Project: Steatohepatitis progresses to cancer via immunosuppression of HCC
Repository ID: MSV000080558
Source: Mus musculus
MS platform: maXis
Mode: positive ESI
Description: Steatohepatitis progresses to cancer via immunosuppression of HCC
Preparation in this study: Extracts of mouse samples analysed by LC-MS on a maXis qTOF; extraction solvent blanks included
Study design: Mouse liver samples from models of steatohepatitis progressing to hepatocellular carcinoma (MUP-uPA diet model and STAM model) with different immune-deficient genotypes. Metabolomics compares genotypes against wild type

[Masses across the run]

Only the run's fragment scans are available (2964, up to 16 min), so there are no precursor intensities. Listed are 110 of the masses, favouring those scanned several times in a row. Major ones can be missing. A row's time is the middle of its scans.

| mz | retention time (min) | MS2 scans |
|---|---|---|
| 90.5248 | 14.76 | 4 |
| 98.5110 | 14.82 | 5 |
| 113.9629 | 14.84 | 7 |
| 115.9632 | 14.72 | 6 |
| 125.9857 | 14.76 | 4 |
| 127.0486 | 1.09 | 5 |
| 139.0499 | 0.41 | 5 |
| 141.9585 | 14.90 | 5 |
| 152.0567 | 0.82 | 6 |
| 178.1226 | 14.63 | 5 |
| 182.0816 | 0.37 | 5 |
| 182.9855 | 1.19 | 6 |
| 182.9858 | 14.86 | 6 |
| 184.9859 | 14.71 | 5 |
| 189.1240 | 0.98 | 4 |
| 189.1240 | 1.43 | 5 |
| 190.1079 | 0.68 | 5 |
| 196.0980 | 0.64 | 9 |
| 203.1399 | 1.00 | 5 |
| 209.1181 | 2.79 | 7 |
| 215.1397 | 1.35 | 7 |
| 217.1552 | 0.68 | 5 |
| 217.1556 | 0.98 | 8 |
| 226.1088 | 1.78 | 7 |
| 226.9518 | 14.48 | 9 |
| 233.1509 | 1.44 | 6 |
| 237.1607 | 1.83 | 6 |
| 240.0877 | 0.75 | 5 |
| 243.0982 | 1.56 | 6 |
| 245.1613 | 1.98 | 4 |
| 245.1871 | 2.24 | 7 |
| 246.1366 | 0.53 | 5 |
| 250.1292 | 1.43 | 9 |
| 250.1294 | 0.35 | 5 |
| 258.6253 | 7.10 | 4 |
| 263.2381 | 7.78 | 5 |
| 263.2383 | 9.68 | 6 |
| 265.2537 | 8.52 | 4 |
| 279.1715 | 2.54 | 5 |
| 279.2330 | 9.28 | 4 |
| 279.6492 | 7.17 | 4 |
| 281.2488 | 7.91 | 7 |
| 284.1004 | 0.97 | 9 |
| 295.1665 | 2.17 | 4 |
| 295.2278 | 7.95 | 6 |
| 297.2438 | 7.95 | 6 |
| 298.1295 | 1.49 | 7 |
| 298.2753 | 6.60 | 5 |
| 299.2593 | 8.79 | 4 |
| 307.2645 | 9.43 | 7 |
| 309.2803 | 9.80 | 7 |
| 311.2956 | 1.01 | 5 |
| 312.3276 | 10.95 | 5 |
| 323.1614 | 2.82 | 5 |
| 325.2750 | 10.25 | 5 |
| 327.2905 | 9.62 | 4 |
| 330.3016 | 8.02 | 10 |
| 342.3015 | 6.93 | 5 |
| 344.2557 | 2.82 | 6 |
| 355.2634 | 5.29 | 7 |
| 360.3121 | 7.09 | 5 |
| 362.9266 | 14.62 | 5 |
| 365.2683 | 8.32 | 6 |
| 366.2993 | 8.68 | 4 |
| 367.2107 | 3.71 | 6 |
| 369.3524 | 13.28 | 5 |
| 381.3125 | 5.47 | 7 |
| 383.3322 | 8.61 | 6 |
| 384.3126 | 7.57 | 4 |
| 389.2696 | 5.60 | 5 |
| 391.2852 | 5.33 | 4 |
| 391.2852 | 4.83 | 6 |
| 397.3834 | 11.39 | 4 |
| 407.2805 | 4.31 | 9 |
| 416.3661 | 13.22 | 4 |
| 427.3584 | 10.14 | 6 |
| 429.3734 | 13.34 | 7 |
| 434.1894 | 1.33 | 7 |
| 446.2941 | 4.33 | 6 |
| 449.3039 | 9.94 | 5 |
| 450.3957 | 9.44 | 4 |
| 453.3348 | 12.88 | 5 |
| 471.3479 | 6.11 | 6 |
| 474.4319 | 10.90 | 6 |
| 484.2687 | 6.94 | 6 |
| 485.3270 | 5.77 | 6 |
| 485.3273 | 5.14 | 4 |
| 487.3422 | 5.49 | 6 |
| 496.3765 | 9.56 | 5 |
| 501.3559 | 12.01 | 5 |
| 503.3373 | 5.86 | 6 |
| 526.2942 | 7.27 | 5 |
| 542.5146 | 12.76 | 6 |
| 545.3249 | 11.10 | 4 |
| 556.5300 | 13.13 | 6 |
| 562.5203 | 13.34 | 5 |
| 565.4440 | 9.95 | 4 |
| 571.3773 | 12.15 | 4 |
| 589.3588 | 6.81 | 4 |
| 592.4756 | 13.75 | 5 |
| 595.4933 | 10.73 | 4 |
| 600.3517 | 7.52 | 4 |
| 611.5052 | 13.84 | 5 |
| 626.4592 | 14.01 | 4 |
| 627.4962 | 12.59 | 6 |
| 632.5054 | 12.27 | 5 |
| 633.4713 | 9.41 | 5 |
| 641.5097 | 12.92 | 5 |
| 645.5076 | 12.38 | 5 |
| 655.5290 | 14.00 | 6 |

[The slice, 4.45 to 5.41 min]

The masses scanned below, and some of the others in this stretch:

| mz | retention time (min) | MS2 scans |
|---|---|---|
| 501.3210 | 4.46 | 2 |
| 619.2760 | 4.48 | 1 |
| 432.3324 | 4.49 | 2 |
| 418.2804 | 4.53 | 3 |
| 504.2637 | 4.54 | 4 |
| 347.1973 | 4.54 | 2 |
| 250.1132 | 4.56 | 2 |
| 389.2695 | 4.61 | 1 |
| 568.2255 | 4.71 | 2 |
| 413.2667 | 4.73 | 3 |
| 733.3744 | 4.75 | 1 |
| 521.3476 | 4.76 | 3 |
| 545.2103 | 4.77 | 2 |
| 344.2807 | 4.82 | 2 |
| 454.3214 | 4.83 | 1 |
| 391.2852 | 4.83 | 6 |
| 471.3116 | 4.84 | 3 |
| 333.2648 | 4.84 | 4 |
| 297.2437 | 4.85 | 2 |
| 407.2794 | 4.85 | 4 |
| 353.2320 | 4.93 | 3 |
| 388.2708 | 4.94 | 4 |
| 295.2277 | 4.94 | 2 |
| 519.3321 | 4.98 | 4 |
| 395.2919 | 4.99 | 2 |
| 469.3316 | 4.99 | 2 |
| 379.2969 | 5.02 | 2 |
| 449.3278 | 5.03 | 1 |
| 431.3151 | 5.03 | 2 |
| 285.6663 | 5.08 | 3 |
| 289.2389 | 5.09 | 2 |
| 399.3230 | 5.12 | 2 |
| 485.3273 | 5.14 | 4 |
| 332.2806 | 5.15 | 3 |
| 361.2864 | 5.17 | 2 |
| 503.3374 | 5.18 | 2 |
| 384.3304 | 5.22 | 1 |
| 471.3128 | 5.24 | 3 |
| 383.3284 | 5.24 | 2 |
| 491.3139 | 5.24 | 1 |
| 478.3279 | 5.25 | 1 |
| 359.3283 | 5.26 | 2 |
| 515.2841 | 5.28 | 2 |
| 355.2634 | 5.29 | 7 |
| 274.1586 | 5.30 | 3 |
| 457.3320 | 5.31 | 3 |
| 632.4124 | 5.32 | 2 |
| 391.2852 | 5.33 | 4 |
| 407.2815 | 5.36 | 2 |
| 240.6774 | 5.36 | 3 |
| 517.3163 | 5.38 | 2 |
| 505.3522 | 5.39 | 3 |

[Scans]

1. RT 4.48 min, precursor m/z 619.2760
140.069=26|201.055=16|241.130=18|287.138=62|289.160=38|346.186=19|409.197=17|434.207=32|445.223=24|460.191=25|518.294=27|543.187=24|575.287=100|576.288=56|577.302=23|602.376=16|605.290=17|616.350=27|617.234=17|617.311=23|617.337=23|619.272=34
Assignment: C33H39N4O8+; most likely C33H38N4O8 as [M+H]+. No structure assigned. Confidence 0.87. Likely class: Tetrapyrroles and derivatives. A better scan would help confirm this.
Ranked candidates for C33H38N4O8 [M+H]+: C=CC1=C(C)C(Cc2[nH]c(C3c4[nH]c(CC5NC(=O)C(C)=C5CCO)c(C)c4C(=O)C3C(=O)O)c(CCC(=O)O)c2C)NC1=O (in silico): 13%; not listed: 87%
Assigned peaks: 619.272 C33H39N4O8+ precursor; 575.287 C32H39N4O6+; 543.187 C31H29NO8+•; 460.191 C31H26NO3+; 434.207 C25H28N3O4+; 346.186 C16H28NO7+; 289.160 C21H21O+; 287.138 C16H19N2O3+; 241.130 C10H17N4O3+; 201.055 C12H9O3+; 140.069 C5H8N4O+•

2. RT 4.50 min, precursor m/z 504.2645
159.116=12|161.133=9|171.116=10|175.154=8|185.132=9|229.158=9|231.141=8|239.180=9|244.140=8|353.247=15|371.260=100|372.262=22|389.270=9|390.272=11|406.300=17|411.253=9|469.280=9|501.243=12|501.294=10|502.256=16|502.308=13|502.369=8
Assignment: Tentative composition C24H42NO8S+. A better scan would help confirm this.

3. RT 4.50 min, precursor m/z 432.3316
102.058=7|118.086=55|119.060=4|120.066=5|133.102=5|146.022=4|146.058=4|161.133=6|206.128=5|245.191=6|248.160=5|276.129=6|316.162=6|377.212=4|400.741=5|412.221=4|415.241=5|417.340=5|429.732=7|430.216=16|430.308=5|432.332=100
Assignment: By mass alone: 161.133 C12H17+, 133.102 C10H13+, 120.066 C4H10NO3+, 119.060 C7H7N2+, 118.086 C5H12NO2+.

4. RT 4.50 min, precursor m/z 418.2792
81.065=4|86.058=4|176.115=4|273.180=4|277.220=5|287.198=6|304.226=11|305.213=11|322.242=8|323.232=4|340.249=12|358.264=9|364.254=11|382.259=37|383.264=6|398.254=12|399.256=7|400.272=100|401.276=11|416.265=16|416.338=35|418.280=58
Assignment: Tentative composition C21H40NO7+. A better scan would help confirm this.

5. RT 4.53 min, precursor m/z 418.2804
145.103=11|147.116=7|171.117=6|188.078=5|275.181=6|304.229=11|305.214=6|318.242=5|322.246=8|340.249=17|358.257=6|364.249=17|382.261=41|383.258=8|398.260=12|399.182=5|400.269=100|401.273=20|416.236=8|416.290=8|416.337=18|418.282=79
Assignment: [M+H]+ of C21H39NO7; a weak lead is Sphingofungin E, CCCCCCC(=O)CCCCCCC=CC(O)C(O)C(O)C(N)(CO)C(=O)O or something close to it. Confidence 0.68.
Assigned peaks: 418.282 C21H40NO7+ precursor; 400.269 C21H38NO6+; 382.261 C21H36NO5+; 364.249 C21H34NO4+; 358.257 C19H36NO5+; 340.249 C19H34NO4+; 318.242 C20H32NO2+; 171.117 C13H15+; 147.116 C11H15+

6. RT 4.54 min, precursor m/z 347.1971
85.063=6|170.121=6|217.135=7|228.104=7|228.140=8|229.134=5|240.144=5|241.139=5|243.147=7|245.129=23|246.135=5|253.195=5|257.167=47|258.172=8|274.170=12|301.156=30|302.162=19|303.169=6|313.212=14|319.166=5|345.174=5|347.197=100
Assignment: Tentative composition C19H27N2O4+. A better scan would help confirm this.

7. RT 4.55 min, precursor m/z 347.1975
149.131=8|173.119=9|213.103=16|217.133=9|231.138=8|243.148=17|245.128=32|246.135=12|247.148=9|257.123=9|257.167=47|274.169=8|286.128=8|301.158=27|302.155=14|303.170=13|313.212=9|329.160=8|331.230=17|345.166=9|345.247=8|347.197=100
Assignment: Tentative composition C19H27N2O4+. A better scan would help confirm this.

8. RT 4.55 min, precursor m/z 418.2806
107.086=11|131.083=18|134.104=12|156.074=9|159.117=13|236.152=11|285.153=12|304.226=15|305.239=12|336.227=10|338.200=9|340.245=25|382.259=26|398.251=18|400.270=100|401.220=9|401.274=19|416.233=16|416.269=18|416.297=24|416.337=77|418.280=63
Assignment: Tentative composition C21H40NO7+.

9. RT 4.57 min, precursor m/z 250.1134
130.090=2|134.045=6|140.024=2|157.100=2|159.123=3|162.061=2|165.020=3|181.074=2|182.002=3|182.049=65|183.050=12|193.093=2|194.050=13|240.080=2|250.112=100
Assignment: [M+H]+ of C11H15N5S; best candidate, uncertain: N-(3-methylbut-2-enyl)-2-methylsulfanyl-7H-purin-6-amine, CSc1nc(NCC=C(C)C)c2[nH]cnc2n1. A better scan would help confirm this. Confidence 0.54.
Ranked candidates for C11H15N5S [M+H]+: N-(3-methylbut-2-enyl)-2-methylsulfanyl-7H-purin-6-amine, CSc1nc(NCC=C(C)C)c2[nH]cnc2n1: 54%; not listed: 46%
Assigned peaks: 250.112 C11H16N5S+ precursor; 194.050 C7H8N5S+; 182.049 C6H8N5S+

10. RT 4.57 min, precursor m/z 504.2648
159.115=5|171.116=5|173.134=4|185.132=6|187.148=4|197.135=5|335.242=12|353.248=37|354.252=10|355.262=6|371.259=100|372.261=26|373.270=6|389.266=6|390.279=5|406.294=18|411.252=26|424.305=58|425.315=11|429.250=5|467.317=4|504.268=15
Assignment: Tentative composition C24H42NO8S+. A better scan would help confirm this.

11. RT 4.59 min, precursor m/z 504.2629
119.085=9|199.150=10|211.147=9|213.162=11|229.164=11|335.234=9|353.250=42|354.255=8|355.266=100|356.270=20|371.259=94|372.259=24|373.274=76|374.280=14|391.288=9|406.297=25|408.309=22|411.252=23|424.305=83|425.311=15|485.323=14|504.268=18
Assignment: Tentative composition C24H42NO8S+. A better scan would help confirm this.

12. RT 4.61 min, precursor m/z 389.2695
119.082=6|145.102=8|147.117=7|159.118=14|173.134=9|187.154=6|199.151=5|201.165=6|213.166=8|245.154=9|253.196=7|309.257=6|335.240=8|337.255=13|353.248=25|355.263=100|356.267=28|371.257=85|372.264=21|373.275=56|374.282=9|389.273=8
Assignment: Ion formula C24H37O4+; adduct and structure open. A better scan would help confirm this.

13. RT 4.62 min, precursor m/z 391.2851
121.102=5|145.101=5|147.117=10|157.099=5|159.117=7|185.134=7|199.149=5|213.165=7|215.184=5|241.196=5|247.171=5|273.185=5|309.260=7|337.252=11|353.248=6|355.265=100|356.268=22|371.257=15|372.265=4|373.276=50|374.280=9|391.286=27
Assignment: Ion formula C24H39O4+; adduct and structure open. Confidence 1.00. Likely class: Steroids and steroid derivatives.
Ranked candidates: 3beta-Hydroxy-11-oxo-5beta-cholan-24-oic Acid, CC(CCC(=O)O)C1CCC2C3CCC4CC(O)CCC4(C)C3C(=O)CC12C as [M+H]+: 6%; cholic acid, CC(CCC(=O)O)C1CCC2C3C(O)CC4CC(O)CCC4(C)C3CC(O)C12C as [M+H-H2O]+: 4%; 3a,7k-chenodeoxy-cholic-acid, CC(CCC(=O)O)C1CCC2C3C(=O)CC4CC(O)CCC4(C)C3CCC12C as [M+H]+: 4%; not listed: 86%
Assigned peaks: 391.286 C24H39O4+ precursor; 355.265 C24H35O2+; 337.252 C24H33O+; 273.185 C18H25O2+; 241.196 C18H25+; 199.149 C15H19+; 159.117 C12H15+; 147.117 C11H15+; 145.101 C11H13+; 121.102 C9H13+

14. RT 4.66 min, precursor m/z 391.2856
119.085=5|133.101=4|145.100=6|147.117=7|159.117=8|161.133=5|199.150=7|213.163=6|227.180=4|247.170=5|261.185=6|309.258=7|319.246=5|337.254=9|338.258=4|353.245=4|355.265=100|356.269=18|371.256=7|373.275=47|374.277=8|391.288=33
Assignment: Ion formula C24H39O4+; adduct and structure open.

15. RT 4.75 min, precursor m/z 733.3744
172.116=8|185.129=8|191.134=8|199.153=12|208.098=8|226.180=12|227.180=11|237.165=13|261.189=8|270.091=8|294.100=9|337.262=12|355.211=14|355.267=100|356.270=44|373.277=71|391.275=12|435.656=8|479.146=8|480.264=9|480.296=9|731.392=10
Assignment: C40H46FN10O3+ fits the precursor's mass; [M+H]+ of C40H45FN10O3. Structure not assigned.
Assigned peaks: 480.296 C27H38N5O3+; 294.100 C12H13FN5O3+; 237.165 C15H22FO+; 226.180 C13H24NO2+; 208.098 C11H14NO3+; 185.129 C9H17N2O2+

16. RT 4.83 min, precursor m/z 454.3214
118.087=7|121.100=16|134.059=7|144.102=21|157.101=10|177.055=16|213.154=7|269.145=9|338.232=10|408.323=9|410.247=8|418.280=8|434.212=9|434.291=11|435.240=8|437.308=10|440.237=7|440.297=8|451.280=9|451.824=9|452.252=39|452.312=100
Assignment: By mass alone: 157.101 C12H13+, 144.102 C7H14NO2+, 118.087 C5H12NO2+.

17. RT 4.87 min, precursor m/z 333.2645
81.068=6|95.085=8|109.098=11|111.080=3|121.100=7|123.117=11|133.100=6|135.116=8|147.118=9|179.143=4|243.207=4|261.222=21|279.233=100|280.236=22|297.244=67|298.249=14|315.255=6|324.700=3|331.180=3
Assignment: C18H37O5+; most likely C18H36O5 as [M+H]+. No structure assigned. Confidence 0.98. Likely class: Fatty Acyls.
Assigned peaks: 297.244 C18H33O3+; 279.233 C18H31O2+; 261.222 C18H29O+; 179.143 C12H19O+; 147.118 C11H15+; 135.116 C10H15+; 123.117 C9H15+; 121.100 C9H13+; 95.085 C7H11+

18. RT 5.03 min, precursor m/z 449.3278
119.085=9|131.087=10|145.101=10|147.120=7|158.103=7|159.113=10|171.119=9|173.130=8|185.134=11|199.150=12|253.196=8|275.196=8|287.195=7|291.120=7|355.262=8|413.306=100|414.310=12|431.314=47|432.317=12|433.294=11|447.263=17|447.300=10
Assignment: Ion formula C27H45O5+; adduct and structure open. Confidence 1.00.
Assigned peaks: 433.294 C26H41O5+; 431.314 C27H43O4+; 413.306 C27H41O3+; 355.262 C24H35O2+; 145.101 C11H13+; 119.085 C9H11+

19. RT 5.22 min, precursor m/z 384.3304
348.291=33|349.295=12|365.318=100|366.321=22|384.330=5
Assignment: Tentative composition C22H43N2O3+. The selected precursor is its M+1 isotope peak.

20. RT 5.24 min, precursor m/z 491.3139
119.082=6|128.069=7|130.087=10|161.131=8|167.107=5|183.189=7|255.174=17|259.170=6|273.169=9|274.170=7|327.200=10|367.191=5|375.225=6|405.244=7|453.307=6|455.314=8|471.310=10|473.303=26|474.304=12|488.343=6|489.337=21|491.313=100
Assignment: Mass differences fit H2O to 473.303. By mass alone: 130.087 C6H12NO2+.

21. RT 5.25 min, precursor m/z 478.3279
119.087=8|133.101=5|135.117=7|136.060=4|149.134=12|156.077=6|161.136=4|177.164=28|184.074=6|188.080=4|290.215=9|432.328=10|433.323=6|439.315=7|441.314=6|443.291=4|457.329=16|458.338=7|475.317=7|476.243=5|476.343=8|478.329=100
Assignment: Mass differences fit H2O + NH3 to 443.291. By mass alone: 135.117 C10H15+, 133.101 C10H13+.

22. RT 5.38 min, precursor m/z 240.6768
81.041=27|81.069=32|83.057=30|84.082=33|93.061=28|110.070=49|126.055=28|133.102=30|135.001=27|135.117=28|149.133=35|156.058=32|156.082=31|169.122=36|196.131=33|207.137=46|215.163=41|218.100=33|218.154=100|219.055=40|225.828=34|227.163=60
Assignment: No annotation.

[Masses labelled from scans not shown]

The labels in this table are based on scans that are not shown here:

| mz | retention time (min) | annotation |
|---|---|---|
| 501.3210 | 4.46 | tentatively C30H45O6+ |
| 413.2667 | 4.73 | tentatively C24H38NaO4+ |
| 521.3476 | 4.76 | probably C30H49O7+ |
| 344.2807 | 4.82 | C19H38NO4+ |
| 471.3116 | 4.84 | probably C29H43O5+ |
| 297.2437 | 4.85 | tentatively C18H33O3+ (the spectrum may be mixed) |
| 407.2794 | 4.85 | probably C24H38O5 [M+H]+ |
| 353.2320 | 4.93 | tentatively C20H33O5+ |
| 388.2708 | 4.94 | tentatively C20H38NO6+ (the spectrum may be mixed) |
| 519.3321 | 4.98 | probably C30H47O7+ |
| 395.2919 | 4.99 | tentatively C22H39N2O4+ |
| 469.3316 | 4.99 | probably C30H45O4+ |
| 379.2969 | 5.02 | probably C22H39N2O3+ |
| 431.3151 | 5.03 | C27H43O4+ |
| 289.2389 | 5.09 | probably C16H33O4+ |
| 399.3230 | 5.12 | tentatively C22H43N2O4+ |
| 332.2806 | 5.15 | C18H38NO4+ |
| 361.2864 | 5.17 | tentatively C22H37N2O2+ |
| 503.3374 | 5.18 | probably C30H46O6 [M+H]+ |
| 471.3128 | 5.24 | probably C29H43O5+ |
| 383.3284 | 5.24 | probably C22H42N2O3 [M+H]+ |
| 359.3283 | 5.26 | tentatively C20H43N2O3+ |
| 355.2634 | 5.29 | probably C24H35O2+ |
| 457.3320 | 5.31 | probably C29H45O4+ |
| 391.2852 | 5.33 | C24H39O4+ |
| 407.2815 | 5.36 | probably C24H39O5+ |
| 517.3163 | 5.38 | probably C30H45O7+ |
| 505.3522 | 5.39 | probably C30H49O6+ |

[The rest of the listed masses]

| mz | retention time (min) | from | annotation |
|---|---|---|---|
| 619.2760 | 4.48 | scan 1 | probably C33H38N4O8 [M+H]+ |
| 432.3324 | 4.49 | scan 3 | not assigned |
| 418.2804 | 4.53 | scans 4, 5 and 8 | tentatively Sphingofungin E or an isomer, C21H39NO7 [M+H]+ |
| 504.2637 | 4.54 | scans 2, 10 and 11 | tentatively C24H42NO8S+ |
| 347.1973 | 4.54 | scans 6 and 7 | tentatively C19H27N2O4+ |
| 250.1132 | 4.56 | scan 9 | tentatively N-(3-methylbut-2-enyl)-2-methylsulfanyl-7H-purin-6-amine, C11H15N5S [M+H]+ |
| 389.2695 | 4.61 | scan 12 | probably C24H37O4+ |
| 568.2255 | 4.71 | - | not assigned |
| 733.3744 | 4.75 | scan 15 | probably C40H45FN10O3 [M+H]+ |
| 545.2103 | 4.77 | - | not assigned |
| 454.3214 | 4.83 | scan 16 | not assigned |
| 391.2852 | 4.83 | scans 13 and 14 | C24H39O4+ |
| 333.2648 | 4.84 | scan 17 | probably C18H36O5 [M+H]+ |
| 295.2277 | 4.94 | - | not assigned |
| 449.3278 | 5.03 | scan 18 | C27H45O5+ |
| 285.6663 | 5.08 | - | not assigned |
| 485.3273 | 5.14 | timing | probably [M+H-H2O]+ of the molecule that gives 503.3374 (C30H46O6) |
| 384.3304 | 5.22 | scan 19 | perhaps an isotope peak of C22H43N2O3+ |
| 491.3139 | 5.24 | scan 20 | not assigned |
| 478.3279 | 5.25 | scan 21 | not assigned |
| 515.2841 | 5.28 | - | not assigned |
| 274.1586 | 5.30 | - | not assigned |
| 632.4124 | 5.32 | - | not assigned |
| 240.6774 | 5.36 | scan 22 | not assigned |

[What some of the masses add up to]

- At 5.18 min, 2 masses probably come from one molecule, C30H46O6: 503.3374 [M+H]+ and 485.3273 [M+H-H2O]+.